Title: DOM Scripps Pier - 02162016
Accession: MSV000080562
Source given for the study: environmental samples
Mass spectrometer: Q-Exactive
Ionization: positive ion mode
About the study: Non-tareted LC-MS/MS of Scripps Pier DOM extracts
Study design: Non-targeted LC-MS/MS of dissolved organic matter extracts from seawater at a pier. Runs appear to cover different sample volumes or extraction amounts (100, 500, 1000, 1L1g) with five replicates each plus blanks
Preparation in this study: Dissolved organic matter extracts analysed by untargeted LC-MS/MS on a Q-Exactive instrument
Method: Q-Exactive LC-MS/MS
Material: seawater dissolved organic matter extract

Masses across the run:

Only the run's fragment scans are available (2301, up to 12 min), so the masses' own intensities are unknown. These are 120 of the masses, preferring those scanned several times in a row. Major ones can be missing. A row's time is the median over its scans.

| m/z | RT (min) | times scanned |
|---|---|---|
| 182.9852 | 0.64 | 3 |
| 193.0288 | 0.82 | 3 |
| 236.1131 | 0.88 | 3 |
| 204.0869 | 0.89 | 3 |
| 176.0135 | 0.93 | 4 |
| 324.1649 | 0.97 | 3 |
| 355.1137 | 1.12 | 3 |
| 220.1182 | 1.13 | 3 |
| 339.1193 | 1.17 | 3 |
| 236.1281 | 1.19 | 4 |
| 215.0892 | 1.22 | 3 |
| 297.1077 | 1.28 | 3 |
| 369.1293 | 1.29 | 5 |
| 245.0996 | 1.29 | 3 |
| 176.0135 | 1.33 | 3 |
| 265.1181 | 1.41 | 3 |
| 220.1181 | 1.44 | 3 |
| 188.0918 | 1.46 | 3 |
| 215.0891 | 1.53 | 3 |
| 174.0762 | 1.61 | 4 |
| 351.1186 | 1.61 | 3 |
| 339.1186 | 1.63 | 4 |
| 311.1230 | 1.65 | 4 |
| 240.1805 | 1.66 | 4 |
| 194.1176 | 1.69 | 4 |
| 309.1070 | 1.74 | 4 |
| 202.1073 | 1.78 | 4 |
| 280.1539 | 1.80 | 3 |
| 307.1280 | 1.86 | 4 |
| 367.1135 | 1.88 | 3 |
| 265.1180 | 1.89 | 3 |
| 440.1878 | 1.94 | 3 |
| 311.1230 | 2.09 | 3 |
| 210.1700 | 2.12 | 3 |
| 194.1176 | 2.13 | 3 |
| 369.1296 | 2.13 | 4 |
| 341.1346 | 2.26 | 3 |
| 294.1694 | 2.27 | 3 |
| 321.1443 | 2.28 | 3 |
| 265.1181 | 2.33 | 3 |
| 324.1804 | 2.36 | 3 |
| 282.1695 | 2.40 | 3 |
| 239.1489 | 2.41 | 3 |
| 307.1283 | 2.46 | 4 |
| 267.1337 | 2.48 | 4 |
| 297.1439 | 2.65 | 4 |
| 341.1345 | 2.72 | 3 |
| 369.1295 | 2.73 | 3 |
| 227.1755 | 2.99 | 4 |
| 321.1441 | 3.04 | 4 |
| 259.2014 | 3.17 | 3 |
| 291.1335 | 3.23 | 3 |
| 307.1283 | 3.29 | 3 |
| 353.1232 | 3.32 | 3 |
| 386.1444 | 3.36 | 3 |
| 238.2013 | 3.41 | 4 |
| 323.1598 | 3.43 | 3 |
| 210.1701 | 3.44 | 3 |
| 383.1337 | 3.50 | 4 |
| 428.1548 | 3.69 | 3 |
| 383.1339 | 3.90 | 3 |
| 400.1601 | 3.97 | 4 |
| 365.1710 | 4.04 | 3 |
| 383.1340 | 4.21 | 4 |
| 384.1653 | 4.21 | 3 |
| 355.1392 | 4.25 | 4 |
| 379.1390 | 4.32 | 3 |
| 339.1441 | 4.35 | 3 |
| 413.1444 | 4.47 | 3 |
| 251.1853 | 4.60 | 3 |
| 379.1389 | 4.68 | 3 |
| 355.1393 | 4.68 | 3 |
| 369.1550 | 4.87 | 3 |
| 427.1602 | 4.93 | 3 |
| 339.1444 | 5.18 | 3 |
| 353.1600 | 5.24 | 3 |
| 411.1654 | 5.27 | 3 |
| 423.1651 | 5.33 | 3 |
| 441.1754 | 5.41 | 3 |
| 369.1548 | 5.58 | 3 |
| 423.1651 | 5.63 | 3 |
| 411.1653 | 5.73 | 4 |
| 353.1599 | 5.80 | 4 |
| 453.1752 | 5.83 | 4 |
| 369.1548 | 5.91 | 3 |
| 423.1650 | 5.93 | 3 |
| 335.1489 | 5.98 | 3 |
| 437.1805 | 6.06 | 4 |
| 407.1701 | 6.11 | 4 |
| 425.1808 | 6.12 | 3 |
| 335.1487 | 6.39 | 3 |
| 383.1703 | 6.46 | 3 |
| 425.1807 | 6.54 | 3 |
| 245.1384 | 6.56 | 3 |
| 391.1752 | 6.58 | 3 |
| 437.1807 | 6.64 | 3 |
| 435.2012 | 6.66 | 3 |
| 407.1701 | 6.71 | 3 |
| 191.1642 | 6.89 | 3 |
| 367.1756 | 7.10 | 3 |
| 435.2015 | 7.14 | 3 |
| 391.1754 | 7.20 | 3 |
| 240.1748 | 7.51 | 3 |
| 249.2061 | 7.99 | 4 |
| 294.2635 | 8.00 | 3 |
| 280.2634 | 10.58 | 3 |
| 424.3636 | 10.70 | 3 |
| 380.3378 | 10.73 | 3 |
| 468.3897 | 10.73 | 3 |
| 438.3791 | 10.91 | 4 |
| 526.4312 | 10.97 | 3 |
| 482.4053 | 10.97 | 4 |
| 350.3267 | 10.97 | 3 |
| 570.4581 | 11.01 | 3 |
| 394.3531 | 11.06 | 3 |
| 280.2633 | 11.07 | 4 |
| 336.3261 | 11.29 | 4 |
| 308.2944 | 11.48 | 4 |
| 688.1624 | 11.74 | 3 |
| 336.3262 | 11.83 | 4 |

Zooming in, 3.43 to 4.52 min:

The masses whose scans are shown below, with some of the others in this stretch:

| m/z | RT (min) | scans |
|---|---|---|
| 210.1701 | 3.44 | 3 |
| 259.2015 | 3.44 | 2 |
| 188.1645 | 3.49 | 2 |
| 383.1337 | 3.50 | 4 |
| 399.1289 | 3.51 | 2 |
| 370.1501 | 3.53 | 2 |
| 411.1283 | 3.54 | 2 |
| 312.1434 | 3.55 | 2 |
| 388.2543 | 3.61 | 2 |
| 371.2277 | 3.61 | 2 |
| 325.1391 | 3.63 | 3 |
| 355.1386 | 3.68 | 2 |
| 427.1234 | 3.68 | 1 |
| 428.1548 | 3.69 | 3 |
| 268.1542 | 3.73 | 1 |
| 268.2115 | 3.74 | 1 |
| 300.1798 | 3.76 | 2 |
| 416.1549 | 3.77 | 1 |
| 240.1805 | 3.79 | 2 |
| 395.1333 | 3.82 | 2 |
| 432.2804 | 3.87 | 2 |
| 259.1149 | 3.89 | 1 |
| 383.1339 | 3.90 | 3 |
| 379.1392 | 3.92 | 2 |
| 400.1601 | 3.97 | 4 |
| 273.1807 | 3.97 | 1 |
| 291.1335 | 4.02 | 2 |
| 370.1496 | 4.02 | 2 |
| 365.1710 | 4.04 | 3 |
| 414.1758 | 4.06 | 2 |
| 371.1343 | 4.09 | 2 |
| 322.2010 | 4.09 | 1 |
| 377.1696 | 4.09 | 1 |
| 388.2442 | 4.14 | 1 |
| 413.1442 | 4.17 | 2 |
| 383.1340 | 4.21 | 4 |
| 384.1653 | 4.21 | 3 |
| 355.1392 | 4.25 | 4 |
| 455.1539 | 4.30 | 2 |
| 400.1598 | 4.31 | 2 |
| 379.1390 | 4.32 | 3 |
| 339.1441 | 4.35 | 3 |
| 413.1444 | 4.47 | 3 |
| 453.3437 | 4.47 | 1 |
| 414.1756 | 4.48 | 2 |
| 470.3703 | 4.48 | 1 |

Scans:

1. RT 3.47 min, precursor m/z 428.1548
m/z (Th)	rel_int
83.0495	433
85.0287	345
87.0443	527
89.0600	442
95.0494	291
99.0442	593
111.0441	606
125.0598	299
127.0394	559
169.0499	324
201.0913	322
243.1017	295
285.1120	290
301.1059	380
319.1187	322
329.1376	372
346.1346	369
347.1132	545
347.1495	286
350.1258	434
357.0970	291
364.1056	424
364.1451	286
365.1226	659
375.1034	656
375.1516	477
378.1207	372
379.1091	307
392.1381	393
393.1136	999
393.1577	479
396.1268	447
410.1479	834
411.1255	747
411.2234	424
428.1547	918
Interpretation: Composition C19H26NO10+; not identified further. (p = 0.99).
Peaks:
- 83.0495 C5H7O+
- 85.0287 C4H5O2+
- 87.0443 C4H7O2+
- 89.0600 C4H9O2+
- 95.0494 C6H7O+
- 99.0442 C5H7O2+
- 111.0441 C6H7O2+
- 125.0598 C7H9O2+
- 127.0394 C6H7O3+
- 169.0499 C8H9O4+
- 201.0913 C13H13O2+
- 243.1017 C15H15O3+
- 285.1120 C17H17O4+
- 319.1187 C17H19O6+
- 347.1132 C18H19O7+
- 357.0970 C19H17O7+
- 365.1226 C18H21O8+ loss of CH5NO2
- 375.1516 C16H25NO9+•
- 428.1547 precursor

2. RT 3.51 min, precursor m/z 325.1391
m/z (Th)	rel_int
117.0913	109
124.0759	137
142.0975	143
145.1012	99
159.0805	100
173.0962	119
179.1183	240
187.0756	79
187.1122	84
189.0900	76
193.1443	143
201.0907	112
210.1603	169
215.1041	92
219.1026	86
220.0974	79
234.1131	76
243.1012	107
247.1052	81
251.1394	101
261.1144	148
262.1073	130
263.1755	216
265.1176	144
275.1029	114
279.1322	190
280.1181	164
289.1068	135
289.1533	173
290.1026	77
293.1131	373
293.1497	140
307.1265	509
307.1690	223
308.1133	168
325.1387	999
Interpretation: Composition C15H21N2O6+; not identified further. A better scan would help confirm this. (p = 0.95).
Peaks:
- 117.0913 C6H13O2+
- 124.0759 C7H10NO+
- 145.1012 C11H13+
- 159.0805 C11H11O+
- 173.0962 C12H13O+
- 179.1183 C10H15N2O+
- 187.0756 C12H11O2+
- 187.1122 C13H15O+
- 201.0907 C13H13O2+
- 219.1026 C13H15O3+
- 220.0974 C12H14NO3+
- 234.1131 C13H16NO3+ loss of C2H5NO3
- 251.1394 C13H19N2O3+ loss of C2H2O3
- 262.1073 C14H16NO4+ loss of CH5NO2
- 275.1029 C14H15N2O4+
- 280.1181 C14H18NO5+ loss of CH3NO
- 290.1026 C15H16NO5+ loss of H2O + NH3
- 293.1131 C14H17N2O5+ loss of CH4O
- 308.1133 C15H18NO6+ loss of NH3
- 325.1387 precursor

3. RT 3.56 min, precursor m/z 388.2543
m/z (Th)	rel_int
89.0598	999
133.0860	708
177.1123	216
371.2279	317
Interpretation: C16H34O9, seen as [M+NH4]+; assigned to Octaethylene glycol, OCCOCCOCCOCCOCCOCCOCCOCCO. (p = 0.91). Class: Organooxygen compounds.
Possible structures for C16H34O9 [M+NH4]+ (probability):
- 0.91 Octaethylene glycol, OCCOCCOCCOCCOCCOCCOCCOCCO
- 0.09 none of these
Peaks:
- 89.0598 C4H9O2+
- 133.0860 C6H13O3+
- 177.1123 C8H17O4+
- 371.2279 C16H35O9+ loss of NH3

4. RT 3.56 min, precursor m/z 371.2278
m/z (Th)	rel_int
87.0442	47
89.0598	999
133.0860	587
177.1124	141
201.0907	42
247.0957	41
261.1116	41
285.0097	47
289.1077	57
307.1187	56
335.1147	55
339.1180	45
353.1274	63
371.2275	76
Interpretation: Elutes with scan 3, and the two masses fit one molecule, C16H34O9, as [M+NH4]+ there and [M+H]+ here. Tentatively Octaethylene glycol, OCCOCCOCCOCCOCCOCCOCCOCCO (C16H34O9, [M+H]+). (p = 0.64).
Possible structures for C16H34O9 [M+H]+ (probability):
- 0.64 Octaethylene glycol, OCCOCCOCCOCCOCCOCCOCCOCCO
- 0.36 none of these
Peaks:
- 87.0442 C4H7O2+
- 89.0598 C4H9O2+
- 133.0860 C6H13O3+
- 177.1124 C8H17O4+
- 201.0907 C13H13O2+
- 371.2275 precursor

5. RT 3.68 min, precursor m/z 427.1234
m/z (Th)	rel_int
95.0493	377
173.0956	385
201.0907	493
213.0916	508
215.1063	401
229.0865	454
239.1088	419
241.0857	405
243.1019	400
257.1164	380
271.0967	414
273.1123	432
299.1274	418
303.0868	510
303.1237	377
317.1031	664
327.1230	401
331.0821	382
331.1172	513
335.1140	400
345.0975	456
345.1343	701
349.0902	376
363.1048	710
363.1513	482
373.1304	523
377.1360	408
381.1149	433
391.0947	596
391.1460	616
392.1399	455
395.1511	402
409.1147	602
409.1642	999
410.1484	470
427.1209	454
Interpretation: Best ion formula, uncertain: C19H23O11+. (p = 0.51).
Peaks:
- 95.0493 C6H7O+
- 173.0956 C12H13O+
- 201.0907 C13H13O2+
- 213.0916 C14H13O2+
- 215.1063 C14H15O2+
- 229.0865 C14H13O3+
- 241.0857 C15H13O3+
- 243.1019 C15H15O3+
- 271.0967 C16H15O4+
- 273.1123 C16H17O4+
- 303.0868 C16H15O6+
- 303.1237 C17H19O5+
- 317.1031 C17H17O6+
- 331.0821 C17H15O7+
- 331.1172 C18H19O6+ loss of CH4O5
- 335.1140 C17H19O7+ loss of C2H4O4
- 345.0975 C18H17O7+
- 409.1147 C19H21O10+ loss of H2O
- 427.1209 precursor

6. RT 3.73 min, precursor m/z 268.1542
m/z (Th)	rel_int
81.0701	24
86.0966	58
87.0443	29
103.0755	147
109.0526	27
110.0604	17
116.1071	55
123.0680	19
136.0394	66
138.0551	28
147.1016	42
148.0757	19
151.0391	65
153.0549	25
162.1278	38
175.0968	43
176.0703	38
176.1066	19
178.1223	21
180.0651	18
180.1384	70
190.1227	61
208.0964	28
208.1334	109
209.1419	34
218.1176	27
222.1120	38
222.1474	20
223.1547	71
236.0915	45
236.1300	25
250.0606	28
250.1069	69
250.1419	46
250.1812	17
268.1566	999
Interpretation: Losses from the precursor: C2H6O to 222.1120, C2H4O2 to 208.1334. By mass alone: 162.1278 C11H16N+, 153.0549 C8H9O3+, 147.1016 C7H15O3+, 138.0551 C7H8NO2+, 116.1071 C6H14NO+, 110.0604 C6H8NO+, 103.0755 C5H11O2+, 87.0443 C4H7O2+, 86.0966 C5H12N+, 81.0701 C6H9+. Commonly read as 86.0966 (leucine or isoleucine immonium), though other structures fit.

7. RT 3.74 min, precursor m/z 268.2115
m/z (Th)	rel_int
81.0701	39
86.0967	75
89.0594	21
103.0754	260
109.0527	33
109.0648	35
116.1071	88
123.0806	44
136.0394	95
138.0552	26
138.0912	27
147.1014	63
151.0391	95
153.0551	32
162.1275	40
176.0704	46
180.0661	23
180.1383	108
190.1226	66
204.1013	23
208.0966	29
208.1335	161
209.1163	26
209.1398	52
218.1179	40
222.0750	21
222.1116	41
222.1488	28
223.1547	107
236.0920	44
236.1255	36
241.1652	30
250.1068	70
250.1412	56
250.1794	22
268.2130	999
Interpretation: Losses from the precursor: C2H7N to 223.1547. By mass alone: 86.0967 C5H12N+, 81.0701 C6H9+. Commonly read as 86.0967 (leucine or isoleucine immonium), though other structures fit.

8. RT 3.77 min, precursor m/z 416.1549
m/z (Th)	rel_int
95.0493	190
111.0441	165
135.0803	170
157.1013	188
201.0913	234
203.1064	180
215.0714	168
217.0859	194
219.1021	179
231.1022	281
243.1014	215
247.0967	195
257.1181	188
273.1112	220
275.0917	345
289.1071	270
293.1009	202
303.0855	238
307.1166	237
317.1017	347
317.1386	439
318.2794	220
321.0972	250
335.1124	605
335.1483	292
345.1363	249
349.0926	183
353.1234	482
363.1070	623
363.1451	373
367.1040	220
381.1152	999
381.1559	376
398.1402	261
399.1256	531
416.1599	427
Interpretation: Likely formula C18H22O10 ([M+NH4]+, ion C18H26NO10+). (p = 0.95).
Peaks:
- 95.0493 C6H7O+
- 111.0441 C6H7O2+
- 135.0803 C9H11O+
- 157.1013 C12H13+
- 201.0913 C13H13O2+
- 203.1064 C13H15O2+
- 215.0714 C13H11O3+
- 217.0859 C13H13O3+
- 219.1021 C13H15O3+
- 231.1022 C14H15O3+
- 243.1014 C15H15O3+
- 247.0967 C14H15O4+
- 257.1181 C16H17O3+
- 275.0917 C15H15O5+
- 289.1071 C16H17O5+
- 317.1017 C17H17O6+
- 321.0972 C16H17O7+
- 335.1124 C17H19O7+
- 349.0926 C17H17O8+
- 353.1234 C17H21O8+ loss of CH5NO2
- 363.1070 C18H19O8+ loss of 2 H2O + NH3
- 367.1040 C17H19O9+
- 416.1599 precursor

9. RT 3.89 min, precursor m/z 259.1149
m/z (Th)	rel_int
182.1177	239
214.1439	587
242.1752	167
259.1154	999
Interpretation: Composition C10H20NaO6+; not identified further. This ion alone may not settle the call.

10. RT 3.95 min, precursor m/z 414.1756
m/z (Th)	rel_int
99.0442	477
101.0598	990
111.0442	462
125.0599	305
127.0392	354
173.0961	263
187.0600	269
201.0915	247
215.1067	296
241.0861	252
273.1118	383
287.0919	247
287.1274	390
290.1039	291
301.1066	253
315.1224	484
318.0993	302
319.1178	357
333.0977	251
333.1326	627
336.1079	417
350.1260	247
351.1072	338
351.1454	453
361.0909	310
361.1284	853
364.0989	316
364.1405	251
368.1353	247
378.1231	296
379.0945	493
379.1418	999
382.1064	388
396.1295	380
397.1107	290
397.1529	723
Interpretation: Composition C19H28NO9+; not identified further. (p = 1.00).
Peaks:
- 99.0442 C5H7O2+
- 101.0598 C5H9O2+
- 111.0442 C6H7O2+
- 125.0599 C7H9O2+
- 127.0392 C6H7O3+
- 173.0961 C12H13O+
- 187.0600 C8H11O5+
- 201.0915 C13H13O2+
- 215.1067 C14H15O2+
- 273.1118 C16H17O4+
- 287.0919 C16H15O5+
- 287.1274 C17H19O4+
- 301.1066 C17H17O5+
- 315.1224 C18H19O5+
- 319.1178 C17H19O6+
- 333.0977 C17H17O7+
- 333.1326 C18H21O6+
- 336.1079 C16H18NO7+
- 351.1072 C17H19O8+
- 351.1454 C18H23O7+ loss of CH5NO2
- 361.1284 C19H21O7+ loss of 2 H2O + NH3
- 364.1405 C18H22NO7+
- 368.1353 C17H22NO8+ loss of C2H6O

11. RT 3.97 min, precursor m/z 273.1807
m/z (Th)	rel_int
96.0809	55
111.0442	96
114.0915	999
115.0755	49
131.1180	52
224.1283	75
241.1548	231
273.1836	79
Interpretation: Likely formula C13H24N2O4 ([M+H]+, ion C13H25N2O4+). (p = 0.98). Class: Fatty Acyls.
Possible structures for C13H24N2O4 [M+H]+ (probability):
- 0.07 NC(=O)CCCCCNC(=O)CCCCCC(=O)O (in silico)
- 0.05 COC(=O)CCCCC(=O)NCCCCCC(N)=O (in silico)
- 0.88 none of these
Peaks:
- 96.0809 C6H10N+
- 111.0442 C6H7O2+
- 114.0915 C6H12NO+
- 115.0755 C6H11O2+
- 131.1180 C6H15N2O+
- 224.1283 C12H18NO3+
- 241.1548 C12H21N2O3+ loss of CH4O
- 273.1836 precursor

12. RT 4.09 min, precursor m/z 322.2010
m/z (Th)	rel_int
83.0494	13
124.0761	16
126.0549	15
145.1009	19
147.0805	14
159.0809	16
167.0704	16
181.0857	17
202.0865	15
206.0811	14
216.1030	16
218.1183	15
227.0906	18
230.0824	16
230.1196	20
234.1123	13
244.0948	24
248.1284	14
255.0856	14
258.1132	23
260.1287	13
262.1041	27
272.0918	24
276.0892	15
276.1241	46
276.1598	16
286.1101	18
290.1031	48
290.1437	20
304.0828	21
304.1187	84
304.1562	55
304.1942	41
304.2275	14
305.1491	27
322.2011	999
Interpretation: Losses from the precursor: C2H6O to 276.1598. By mass alone: 145.1009 C11H13+, 126.0549 C6H8NO2+, 124.0761 C7H10NO+, 83.0494 C5H7O+.

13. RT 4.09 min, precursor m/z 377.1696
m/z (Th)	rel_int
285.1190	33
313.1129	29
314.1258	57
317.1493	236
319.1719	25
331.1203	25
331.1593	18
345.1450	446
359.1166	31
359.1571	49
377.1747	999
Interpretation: Tentative formulas, best first: C19H25N2O6+ 0.38. Losses from the precursor: C2H4O2 to 317.1493.

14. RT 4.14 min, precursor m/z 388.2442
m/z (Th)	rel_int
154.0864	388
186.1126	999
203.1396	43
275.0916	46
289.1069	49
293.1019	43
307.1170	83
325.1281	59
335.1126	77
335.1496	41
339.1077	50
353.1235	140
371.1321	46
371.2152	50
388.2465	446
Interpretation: Best ion formula, uncertain: C18H34N3O6+. (p = 0.72).
Peaks:
- 154.0864 C8H12NO2+
- 186.1126 C9H16NO3+
- 203.1396 C9H19N2O3+
- 388.2465 precursor

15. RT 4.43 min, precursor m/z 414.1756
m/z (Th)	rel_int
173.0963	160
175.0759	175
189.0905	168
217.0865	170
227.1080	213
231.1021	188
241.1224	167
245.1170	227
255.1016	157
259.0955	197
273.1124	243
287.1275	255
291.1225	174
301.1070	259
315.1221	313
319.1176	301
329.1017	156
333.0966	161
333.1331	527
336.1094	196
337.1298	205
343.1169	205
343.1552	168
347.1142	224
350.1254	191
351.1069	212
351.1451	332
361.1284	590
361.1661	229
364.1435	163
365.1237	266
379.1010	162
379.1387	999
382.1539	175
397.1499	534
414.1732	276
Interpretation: Likely formula C19H24O9 ([M+NH4]+, ion C19H28NO9+). (p = 0.96).
Peaks:
- 173.0963 C12H13O+
- 175.0759 C11H11O2+
- 189.0905 C12H13O2+
- 217.0865 C13H13O3+
- 231.1021 C14H15O3+
- 241.1224 C16H17O2+
- 245.1170 C15H17O3+
- 255.1016 C16H15O3+
- 273.1124 C16H17O4+
- 287.1275 C17H19O4+
- 291.1225 C16H19O5+
- 301.1070 C17H17O5+
- 315.1221 C18H19O5+
- 319.1176 C17H19O6+
- 329.1017 C18H17O6+
- 333.0966 C17H17O7+
- 333.1331 C18H21O6+
- 336.1094 C16H18NO7+
- 337.1298 C17H21O7+ loss of C2H7NO2
- 343.1169 C19H19O6+
- 347.1142 C18H19O7+
- 351.1069 C17H19O8+
- 351.1451 C18H23O7+ loss of CH5NO2
- 361.1284 C19H21O7+ loss of 2 H2O + NH3
- 365.1237 C18H21O8+
- 379.1387 C19H23O8+ loss of H2O + NH3
- 397.1499 C19H25O9+ loss of NH3
- 414.1732 precursor

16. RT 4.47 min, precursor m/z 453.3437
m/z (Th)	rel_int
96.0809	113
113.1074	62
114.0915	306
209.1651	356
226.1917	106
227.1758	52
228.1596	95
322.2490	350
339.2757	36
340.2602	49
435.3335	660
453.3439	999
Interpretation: Composition C24H45N4O4+; not identified further. (p = 0.99). Class: Lactams.
Peaks:
- 96.0809 C6H10N+
- 113.1074 C6H13N2+
- 114.0915 C6H12NO+
- 209.1651 C12H21N2O+
- 226.1917 C12H24N3O+
- 227.1758 C12H23N2O2+
- 228.1596 C12H22NO3+
- 322.2490 C18H32N3O2+
- 339.2757 C18H35N4O2+
- 340.2602 C18H34N3O3+
- 435.3335 C24H43N4O3+ loss of H2O
- 453.3439 precursor

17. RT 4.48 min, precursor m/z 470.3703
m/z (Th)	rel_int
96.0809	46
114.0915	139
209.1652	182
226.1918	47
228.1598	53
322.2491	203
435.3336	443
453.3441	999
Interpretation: Tentatively O=C1CCCCCNC(=O)CCCCCNC(=O)CCCCCNC(=O)CCCCCN1 (C24H44N4O4, [M+NH4]+). (p = 0.63).
Possible structures for C24H44N4O4 [M+NH4]+ (probability):
- 0.63 O=C1CCCCCNC(=O)CCCCCNC(=O)CCCCCNC(=O)CCCCCN1
- 0.37 none of these
Peaks:
- 96.0809 C6H10N+
- 114.0915 C6H12NO+
- 209.1652 C12H21N2O+
- 226.1918 C12H24N3O+
- 228.1598 C12H22NO3+
- 322.2491 C18H32N3O2+
- 435.3336 C24H43N4O3+ loss of H2O + NH3
- 453.3441 C24H45N4O4+ loss of NH3

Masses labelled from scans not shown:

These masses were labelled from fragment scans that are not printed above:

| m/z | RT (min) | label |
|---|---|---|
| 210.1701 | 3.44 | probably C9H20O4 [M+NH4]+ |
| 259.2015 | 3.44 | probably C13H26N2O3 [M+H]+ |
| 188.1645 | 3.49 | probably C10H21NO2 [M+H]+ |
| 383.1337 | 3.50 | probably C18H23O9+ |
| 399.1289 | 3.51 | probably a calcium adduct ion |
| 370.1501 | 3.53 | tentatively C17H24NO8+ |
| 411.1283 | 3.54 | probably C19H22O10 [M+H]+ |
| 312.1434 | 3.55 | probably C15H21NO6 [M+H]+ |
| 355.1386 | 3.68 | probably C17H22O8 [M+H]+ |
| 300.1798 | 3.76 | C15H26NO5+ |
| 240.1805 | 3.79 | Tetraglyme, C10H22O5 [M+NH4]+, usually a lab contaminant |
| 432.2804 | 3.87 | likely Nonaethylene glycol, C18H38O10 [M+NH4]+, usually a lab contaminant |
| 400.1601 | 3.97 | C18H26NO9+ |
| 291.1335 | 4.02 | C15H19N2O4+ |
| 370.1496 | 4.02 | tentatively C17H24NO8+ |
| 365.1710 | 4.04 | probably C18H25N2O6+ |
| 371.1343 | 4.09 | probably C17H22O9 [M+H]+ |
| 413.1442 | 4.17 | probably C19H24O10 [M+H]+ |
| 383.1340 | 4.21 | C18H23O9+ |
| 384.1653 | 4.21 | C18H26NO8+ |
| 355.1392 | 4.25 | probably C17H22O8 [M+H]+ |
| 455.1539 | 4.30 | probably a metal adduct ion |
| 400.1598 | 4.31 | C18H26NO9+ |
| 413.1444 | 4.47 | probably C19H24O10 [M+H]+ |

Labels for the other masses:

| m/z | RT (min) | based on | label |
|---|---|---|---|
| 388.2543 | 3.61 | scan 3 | Octaethylene glycol, C16H34O9 [M+NH4]+, usually a lab contaminant |
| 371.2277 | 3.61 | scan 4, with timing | probably [M+H]+ of the molecule that gives 388.2543 (Octaethylene glycol), usually a lab contaminant |
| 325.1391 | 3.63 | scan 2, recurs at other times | probably C15H21N2O6+ (perhaps background, or a peak's tail) |
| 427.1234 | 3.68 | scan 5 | tentatively C19H23O11+ |
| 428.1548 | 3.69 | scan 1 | C19H26NO10+ |
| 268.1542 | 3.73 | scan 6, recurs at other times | unknown (perhaps background, or a peak's tail) |
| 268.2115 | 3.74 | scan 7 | unknown |
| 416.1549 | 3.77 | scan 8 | probably C18H22O10 [M+NH4]+ |
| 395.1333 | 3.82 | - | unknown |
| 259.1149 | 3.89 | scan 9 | probably C10H20NaO6+ |
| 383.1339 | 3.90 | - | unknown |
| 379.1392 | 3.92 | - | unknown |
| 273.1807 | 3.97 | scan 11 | probably C13H24N2O4 [M+H]+ |
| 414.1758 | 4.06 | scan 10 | C19H28NO9+ |
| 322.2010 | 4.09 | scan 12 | unknown |
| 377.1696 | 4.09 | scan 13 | unknown |
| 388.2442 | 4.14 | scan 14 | tentatively C18H34N3O6+ |
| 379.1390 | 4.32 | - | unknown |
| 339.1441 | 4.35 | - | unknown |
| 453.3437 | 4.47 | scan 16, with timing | probably [M+H]+ of the molecule that gives 470.3703 (tentatively O=C1CCCCCNC(=O)CCCCCNC(=O)CCCCCNC(=O)CCCCCN1), usually a lab contaminant |
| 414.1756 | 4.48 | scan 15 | probably C19H24O9 [M+NH4]+ |
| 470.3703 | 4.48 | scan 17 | tentatively O=C1CCCCCNC(=O)CCCCCNC(=O)CCCCCNC(=O)CCCCCN1, C24H44N4O4 [M+NH4]+, usually a lab contaminant |

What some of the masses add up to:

- At 3.61 min, 2 masses probably come from one molecule, Octaethylene glycol (C16H34O9), usually a lab contaminant: 388.2543 [M+NH4]+ and 371.2277 [M+H]+.
- At 4.48 min, 2 masses probably come from one molecule, tentatively O=C1CCCCCNC(=O)CCCCCNC(=O)CCCCCNC(=O)CCCCCN1 (C24H44N4O4), usually a lab contaminant: 470.3703 [M+NH4]+ and 453.3437 [M+H]+.